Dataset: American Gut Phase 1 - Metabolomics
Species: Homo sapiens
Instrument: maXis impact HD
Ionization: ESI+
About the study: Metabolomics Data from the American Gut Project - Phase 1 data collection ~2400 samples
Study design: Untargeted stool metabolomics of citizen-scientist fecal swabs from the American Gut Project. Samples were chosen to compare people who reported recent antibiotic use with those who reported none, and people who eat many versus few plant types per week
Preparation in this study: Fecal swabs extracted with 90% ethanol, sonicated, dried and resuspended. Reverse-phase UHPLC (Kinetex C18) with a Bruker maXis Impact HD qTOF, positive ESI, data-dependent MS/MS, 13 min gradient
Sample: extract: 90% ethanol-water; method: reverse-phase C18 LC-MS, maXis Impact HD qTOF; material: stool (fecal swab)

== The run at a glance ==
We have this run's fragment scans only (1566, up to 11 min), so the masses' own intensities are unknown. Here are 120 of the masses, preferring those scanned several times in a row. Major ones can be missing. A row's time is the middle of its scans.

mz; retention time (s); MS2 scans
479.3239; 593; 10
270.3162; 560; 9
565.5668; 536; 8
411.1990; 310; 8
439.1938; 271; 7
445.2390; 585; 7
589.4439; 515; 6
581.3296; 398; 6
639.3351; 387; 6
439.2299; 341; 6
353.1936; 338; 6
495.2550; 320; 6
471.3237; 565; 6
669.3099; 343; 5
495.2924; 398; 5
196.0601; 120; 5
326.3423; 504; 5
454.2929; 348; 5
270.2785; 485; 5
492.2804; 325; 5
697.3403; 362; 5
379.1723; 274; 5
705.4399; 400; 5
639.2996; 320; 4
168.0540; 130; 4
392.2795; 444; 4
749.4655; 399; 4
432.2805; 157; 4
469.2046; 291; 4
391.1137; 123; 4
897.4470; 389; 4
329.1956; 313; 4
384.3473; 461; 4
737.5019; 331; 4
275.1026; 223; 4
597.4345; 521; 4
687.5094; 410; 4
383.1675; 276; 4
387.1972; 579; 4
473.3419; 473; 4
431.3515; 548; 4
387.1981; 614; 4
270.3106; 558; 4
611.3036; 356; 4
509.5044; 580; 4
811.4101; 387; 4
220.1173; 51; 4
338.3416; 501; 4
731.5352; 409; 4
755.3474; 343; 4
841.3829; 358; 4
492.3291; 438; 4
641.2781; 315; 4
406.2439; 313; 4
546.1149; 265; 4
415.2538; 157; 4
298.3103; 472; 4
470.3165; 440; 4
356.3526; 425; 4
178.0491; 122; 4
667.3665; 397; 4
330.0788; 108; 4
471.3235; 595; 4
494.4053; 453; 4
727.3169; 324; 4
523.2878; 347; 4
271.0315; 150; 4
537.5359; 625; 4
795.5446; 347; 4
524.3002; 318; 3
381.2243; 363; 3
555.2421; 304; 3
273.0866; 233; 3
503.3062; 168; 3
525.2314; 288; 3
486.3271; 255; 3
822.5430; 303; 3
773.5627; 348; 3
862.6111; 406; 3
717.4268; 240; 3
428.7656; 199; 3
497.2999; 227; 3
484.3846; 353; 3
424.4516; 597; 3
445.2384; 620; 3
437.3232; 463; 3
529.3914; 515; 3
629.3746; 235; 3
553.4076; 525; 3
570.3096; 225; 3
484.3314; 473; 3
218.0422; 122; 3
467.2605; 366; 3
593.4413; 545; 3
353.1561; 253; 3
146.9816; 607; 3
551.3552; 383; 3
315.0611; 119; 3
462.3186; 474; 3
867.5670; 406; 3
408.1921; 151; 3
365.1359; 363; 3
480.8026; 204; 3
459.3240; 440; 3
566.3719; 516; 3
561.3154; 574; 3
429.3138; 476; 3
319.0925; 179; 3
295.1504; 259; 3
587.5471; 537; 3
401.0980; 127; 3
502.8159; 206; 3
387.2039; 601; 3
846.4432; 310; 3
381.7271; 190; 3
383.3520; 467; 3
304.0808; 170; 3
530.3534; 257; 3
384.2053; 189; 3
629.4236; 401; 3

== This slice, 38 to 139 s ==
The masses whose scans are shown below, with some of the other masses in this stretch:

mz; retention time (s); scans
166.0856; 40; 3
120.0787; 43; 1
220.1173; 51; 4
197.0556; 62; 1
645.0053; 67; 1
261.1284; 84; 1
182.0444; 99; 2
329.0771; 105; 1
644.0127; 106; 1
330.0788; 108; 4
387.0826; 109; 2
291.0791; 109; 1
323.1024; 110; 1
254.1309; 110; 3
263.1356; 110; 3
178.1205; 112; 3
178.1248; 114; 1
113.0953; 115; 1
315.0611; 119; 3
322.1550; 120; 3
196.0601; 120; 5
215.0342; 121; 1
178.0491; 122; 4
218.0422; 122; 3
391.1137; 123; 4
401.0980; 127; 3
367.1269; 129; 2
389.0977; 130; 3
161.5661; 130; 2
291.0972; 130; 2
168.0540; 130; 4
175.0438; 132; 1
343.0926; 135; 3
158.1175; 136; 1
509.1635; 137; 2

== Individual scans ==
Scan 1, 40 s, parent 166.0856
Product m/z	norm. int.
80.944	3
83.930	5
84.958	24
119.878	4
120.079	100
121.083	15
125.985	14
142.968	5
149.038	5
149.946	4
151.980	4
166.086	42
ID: Ion formula probably C9H12NO2+. This scan alone may not settle the call.

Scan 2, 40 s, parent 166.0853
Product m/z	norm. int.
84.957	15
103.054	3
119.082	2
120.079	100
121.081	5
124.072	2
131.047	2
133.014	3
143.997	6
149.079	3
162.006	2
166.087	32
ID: Ion formula probably C9H12NO2+. This scan alone may not settle the call.

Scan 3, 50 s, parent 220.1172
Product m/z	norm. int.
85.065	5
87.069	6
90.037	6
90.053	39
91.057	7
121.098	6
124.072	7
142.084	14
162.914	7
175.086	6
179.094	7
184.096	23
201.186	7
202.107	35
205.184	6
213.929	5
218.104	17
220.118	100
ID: Likely formula C9H17NO5 ([M+H]+, ion C9H18NO5+).

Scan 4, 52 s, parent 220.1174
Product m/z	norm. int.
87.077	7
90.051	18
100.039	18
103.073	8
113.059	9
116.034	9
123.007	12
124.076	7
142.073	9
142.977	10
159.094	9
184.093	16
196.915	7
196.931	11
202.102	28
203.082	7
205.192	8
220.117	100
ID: Ion formula C9H18NO5+; adduct and structure open.

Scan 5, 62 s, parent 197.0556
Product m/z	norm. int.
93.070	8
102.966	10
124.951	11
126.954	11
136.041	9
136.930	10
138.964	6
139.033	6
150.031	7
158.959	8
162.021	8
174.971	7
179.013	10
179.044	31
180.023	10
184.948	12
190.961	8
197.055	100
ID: Ion formula probably C8H9N2O4+. The call may need more than this one scan.

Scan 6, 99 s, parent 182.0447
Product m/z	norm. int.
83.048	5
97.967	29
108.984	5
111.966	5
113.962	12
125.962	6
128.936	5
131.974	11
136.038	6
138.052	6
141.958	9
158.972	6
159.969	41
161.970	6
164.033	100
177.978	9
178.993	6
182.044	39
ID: Ion formula C8H8NO4+; adduct and structure open. This scan alone may not settle the call.

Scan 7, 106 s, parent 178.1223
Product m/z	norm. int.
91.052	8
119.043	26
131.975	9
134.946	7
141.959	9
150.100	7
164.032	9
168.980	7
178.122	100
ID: Ion formula C11H16NO+; adduct and structure open.

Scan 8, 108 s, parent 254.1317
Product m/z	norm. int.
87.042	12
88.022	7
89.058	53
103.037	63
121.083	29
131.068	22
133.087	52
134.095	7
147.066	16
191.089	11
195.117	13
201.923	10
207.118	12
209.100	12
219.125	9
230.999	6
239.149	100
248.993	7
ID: Probably not a sample metabolite as such: magnesium adduct ion, MgC8H21N3O3Na+.

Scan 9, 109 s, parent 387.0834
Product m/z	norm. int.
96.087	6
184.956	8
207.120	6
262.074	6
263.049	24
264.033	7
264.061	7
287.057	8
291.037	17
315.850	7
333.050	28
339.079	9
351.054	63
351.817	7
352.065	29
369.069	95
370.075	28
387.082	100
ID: Precursor loses 3 H2O to 333.050.

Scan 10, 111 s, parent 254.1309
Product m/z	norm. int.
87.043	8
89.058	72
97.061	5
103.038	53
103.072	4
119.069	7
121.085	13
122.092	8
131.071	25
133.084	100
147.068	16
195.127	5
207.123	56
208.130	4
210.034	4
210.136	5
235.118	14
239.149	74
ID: Unassigned.

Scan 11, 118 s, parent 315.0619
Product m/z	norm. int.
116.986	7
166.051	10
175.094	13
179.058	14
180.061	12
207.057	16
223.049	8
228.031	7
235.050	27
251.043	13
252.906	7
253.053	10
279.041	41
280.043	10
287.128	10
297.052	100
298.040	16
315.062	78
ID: Ion formula C15H11N2O6+; adduct and structure open. This scan alone may not settle the call.

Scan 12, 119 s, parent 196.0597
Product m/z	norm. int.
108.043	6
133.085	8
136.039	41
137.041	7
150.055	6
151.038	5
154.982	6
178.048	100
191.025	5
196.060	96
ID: Ion formula C9H10NO4+; adduct and structure open. This scan alone may not settle the call.

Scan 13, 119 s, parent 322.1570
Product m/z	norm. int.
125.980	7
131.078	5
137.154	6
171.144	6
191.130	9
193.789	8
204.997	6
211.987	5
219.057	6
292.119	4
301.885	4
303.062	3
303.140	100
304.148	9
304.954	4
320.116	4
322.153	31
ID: Ion formula probably C19H20N3O2+. This scan alone may not settle the call.

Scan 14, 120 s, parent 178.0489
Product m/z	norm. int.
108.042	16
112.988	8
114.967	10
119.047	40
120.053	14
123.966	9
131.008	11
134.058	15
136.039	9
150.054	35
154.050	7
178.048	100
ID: Precursor loses CO to 150.054, C2H2O to 136.039, CO2 to 134.058. Fragments with one fitting formula: 154.050 C7H8NO3+.

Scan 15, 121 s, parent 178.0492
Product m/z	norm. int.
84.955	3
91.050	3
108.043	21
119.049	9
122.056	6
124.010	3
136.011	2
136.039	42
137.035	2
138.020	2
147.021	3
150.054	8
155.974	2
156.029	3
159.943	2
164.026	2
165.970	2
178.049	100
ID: Likely N-Acetyl Mesalazine, CC(=O)Nc1ccc(O)c(C(=O)O)c1 (C9H9NO4, [M+H-H2O]+). This scan alone may not settle the call.
Annotated peaks: m/z 119.049 C8H7O+ (loss of CHNO2); m/z 136.039 C7H6NO2+ (loss of C2H2O); m/z 150.054 C8H8NO2+ (loss of CO); m/z 178.049 C9H8NO3+ (precursor)
Candidates for C9H9NO4 [M+H-H2O]+, with the chance of each: N-Acetyl Mesalazine, CC(=O)Nc1ccc(O)c(C(=O)O)c1 0.85; not listed 0.15

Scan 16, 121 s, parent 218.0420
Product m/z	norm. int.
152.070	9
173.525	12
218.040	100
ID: Ion formula probably C9H9NNaO4+. This ion alone may not settle the call.

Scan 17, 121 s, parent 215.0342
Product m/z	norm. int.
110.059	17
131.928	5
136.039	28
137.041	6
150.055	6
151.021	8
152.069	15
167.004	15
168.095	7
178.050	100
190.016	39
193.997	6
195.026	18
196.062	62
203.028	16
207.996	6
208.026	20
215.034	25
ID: Probably not a sample metabolite as such: calcium adduct ion, CaC6H11N2O4+.

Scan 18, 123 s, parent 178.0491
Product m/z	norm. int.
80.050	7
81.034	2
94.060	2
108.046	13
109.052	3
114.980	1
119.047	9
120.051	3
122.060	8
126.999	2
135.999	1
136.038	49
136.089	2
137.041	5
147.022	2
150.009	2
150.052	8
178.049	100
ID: Ion formula C9H8NO3+; adduct and structure open. This scan alone may not settle the call.

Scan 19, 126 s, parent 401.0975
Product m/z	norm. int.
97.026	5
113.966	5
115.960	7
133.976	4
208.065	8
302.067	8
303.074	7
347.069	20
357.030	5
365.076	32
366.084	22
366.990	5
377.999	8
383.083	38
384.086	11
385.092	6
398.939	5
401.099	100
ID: Ion formula probably C19H17N2O8+. This scan alone may not settle the call.

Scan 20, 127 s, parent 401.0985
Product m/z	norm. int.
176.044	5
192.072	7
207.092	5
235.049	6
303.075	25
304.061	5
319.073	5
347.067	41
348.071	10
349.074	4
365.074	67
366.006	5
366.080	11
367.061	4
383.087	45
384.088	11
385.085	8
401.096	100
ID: Likely formula C19H16N2O8 ([M+H]+, ion C19H17N2O8+).
Annotated peaks: m/z 207.092 C14H11N2+; m/z 303.075 C18H11N2O3+; m/z 304.061 C18H10NO4+; m/z 347.067 C19H11N2O5+ (loss of 3 H2O); m/z 365.074 C19H13N2O6+ (loss of 2 H2O); m/z 383.087 C19H15N2O7+ (loss of H2O); m/z 401.096 C19H17N2O8+ (precursor)

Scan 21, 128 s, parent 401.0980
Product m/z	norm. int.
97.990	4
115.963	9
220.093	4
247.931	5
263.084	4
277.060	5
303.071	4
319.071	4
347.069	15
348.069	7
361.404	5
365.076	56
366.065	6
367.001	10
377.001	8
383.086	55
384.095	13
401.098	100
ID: Likely formula C19H16N2O8 ([M+H]+, ion C19H17N2O8+). This scan alone may not settle the call.
Annotated peaks: m/z 277.060 C16H9N2O3+; m/z 319.071 C18H11N2O4+; m/z 348.069 C16H14NO8+ (loss of C3H3N); m/z 365.076 C19H13N2O6+ (loss of 2 H2O); m/z 383.086 C19H15N2O7+ (loss of H2O); m/z 384.095 C19H16N2O7+•; m/z 401.098 C19H17N2O8+ (precursor)

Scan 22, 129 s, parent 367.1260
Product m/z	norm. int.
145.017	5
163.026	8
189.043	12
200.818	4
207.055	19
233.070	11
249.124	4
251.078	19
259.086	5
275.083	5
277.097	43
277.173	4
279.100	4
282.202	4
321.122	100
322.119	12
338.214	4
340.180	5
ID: Likely formula C18H17F3N2O3 ([M+H]+, ion C18H18F3N2O3+). This scan alone may not settle the call.
Annotated peaks: m/z 189.043 C10H7NO3+•; m/z 233.070 C15H9N2O+; m/z 249.124 C13H17N2O3+; m/z 251.078 C13H10F3N2+; m/z 275.083 C14H12FN2O3+ (loss of C4H6F2); m/z 277.097 C14H14FN2O3+ (loss of C4H4F2); m/z 321.122 C17H16F3N2O+ (loss of CH2O2)
Candidates for C18H17F3N2O3 [M+H]+, with the chance of each: Ridogrel, O=C(O)CCCCON=C(c1cccnc1)c1cccc(C(F)(F)F)c1 0.25; not listed 0.75

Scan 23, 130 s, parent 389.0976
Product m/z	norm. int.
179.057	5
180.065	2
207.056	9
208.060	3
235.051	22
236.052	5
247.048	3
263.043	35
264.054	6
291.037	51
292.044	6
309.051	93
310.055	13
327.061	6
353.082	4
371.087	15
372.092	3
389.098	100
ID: Likely formula C18H16N2O8 ([M+H]+, ion C18H17N2O8+).
Annotated peaks: m/z 291.037 C13H9NO7+•; m/z 292.044 C13H10NO7+ (loss of C5H7NO); m/z 309.051 C16H9N2O5+; m/z 327.061 C16H11N2O6+ (loss of C2H6O2); m/z 371.087 C18H15N2O7+ (loss of H2O); m/z 389.098 C18H17N2O8+ (precursor)

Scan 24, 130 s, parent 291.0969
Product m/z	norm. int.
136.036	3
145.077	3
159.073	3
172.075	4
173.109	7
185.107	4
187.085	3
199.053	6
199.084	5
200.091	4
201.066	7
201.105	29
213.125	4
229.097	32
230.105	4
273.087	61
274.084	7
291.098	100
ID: Likely formula C14H14N2O5 ([M+H]+, ion C14H15N2O5+).
Annotated peaks: m/z 145.077 C9H9N2+; m/z 172.075 C11H10NO+; m/z 185.107 C12H13N2+; m/z 187.085 C11H11N2O+; m/z 201.066 C11H9N2O2+ (loss of C3H6O3); m/z 229.097 C13H13N2O2+ (loss of CH2O3); m/z 273.087 C14H13N2O4+ (loss of H2O); m/z 291.098 C14H15N2O5+ (precursor)

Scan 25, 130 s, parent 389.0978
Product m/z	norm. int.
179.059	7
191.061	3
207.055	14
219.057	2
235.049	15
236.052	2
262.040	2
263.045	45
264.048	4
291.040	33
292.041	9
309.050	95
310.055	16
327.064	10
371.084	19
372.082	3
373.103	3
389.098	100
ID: Likely formula C18H16N2O8 ([M+H]+, ion C18H17N2O8+).
Annotated peaks: m/z 179.059 C12H7N2+; m/z 207.055 C13H7N2O+; m/z 309.050 C16H9N2O5+; m/z 389.098 C18H17N2O8+ (precursor)

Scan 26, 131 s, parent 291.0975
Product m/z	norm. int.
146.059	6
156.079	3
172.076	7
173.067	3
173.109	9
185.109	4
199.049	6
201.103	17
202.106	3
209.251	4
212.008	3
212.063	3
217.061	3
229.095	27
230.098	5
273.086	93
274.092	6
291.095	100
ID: Likely formula C14H14N2O5 ([M+H]+, ion C14H15N2O5+).
Annotated peaks: m/z 146.059 C9H8NO+; m/z 172.076 C11H10NO+; m/z 199.049 C11H7N2O2+ (loss of C3H8O3); m/z 201.103 C12H13N2O+ (loss of C2H2O4); m/z 229.095 C13H13N2O2+ (loss of CH2O3); m/z 273.086 C14H13N2O4+ (loss of H2O); m/z 291.095 C14H15N2O5+ (precursor)

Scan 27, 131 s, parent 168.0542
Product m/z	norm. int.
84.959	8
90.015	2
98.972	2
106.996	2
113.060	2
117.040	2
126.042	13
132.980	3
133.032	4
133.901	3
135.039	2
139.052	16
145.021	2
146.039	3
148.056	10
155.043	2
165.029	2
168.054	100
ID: Precursor loses C2H2O to 126.042.

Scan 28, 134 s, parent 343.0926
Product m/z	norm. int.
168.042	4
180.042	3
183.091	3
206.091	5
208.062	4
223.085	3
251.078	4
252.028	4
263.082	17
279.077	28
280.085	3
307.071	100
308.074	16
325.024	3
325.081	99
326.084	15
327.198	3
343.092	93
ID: Likely formula C17H14N2O6 ([M+H]+, ion C17H15N2O6+).
Annotated peaks: m/z 263.082 C16H11N2O2+ (loss of CH4O4); m/z 279.077 C16H11N2O3+ (loss of CH2O2 + H2O); m/z 307.071 C17H11N2O4+ (loss of 2 H2O); m/z 325.081 C17H13N2O5+ (loss of H2O); m/z 343.092 C17H15N2O6+ (precursor)

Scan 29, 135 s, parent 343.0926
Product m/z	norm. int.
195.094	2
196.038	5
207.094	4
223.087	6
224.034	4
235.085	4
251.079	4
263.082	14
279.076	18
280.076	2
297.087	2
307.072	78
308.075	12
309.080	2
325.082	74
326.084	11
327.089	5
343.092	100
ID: Likely formula C17H14N2O6 ([M+H]+, ion C17H15N2O6+).
Annotated peaks: m/z 223.087 C14H11N2O+; m/z 235.085 C15H11N2O+; m/z 263.082 C16H11N2O2+ (loss of CH4O4); m/z 279.076 C16H11N2O3+ (loss of CH2O2 + H2O); m/z 307.072 C17H11N2O4+ (loss of 2 H2O); m/z 325.082 C17H13N2O5+ (loss of H2O); m/z 343.092 C17H15N2O6+ (precursor)

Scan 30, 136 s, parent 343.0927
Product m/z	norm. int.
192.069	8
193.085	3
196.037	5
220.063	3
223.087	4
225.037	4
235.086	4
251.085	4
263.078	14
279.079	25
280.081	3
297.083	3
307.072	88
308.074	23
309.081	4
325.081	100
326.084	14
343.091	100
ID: Likely formula C17H14N2O6 ([M+H]+, ion C17H15N2O6+).
Annotated peaks: m/z 223.087 C14H11N2O+; m/z 235.086 C15H11N2O+; m/z 263.078 C13H13NO5+•; m/z 307.072 C17H11N2O4+ (loss of 2 H2O); m/z 325.081 C17H13N2O5+ (loss of H2O); m/z 343.091 C17H15N2O6+ (precursor)

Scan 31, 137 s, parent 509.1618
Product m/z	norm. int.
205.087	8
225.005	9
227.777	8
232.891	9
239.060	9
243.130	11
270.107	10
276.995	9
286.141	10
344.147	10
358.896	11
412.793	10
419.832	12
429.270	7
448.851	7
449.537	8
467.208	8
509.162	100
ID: Ion formula probably C24H30KN4O4S+. This ion alone may not settle the call.

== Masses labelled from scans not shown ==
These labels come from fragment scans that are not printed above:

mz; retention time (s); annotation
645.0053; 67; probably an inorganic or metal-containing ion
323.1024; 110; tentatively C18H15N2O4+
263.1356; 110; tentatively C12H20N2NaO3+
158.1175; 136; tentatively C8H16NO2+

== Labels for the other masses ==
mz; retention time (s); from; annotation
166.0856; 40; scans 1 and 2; tentatively C9H12NO2+
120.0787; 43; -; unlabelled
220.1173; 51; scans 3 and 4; probably C9H17NO5 [M+H]+
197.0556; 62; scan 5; tentatively C8H9N2O4+
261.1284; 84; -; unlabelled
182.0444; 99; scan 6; probably C8H8NO4+
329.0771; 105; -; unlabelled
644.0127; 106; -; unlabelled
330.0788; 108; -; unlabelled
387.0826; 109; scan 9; unlabelled
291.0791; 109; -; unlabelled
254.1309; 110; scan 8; probably a magnesium adduct ion
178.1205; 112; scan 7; probably C11H16NO+
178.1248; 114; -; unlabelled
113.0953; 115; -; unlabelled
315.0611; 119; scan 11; probably C15H11N2O6+
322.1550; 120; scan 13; tentatively C19H20N3O2+
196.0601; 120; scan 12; probably C9H10NO4+
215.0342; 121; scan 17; probably a calcium adduct ion
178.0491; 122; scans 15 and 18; likely N-Acetyl Mesalazine, C9H9NO4 [M+H-H2O]+
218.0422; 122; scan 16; tentatively C9H9NNaO4+
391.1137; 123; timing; probably [2M+H]+ of the molecule that gives 178.0491 (likely N-Acetyl Mesalazine)
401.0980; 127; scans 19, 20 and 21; probably C19H16N2O8 [M+H]+
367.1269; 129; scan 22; probably C18H17F3N2O3 [M+H]+
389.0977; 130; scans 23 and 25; probably C18H16N2O8 [M+H]+
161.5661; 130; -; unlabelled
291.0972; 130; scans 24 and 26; probably C14H14N2O5 [M+H]+
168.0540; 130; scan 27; unlabelled
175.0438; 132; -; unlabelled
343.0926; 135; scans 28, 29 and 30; probably C17H14N2O6 [M+H]+
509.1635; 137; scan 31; tentatively C24H30KN4O4S+

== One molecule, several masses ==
- At 122 s, 2 masses probably come from one molecule, likely N-Acetyl Mesalazine (C9H9NO4): 178.0491 [M+H-H2O]+ and 391.1137 [2M+H]+.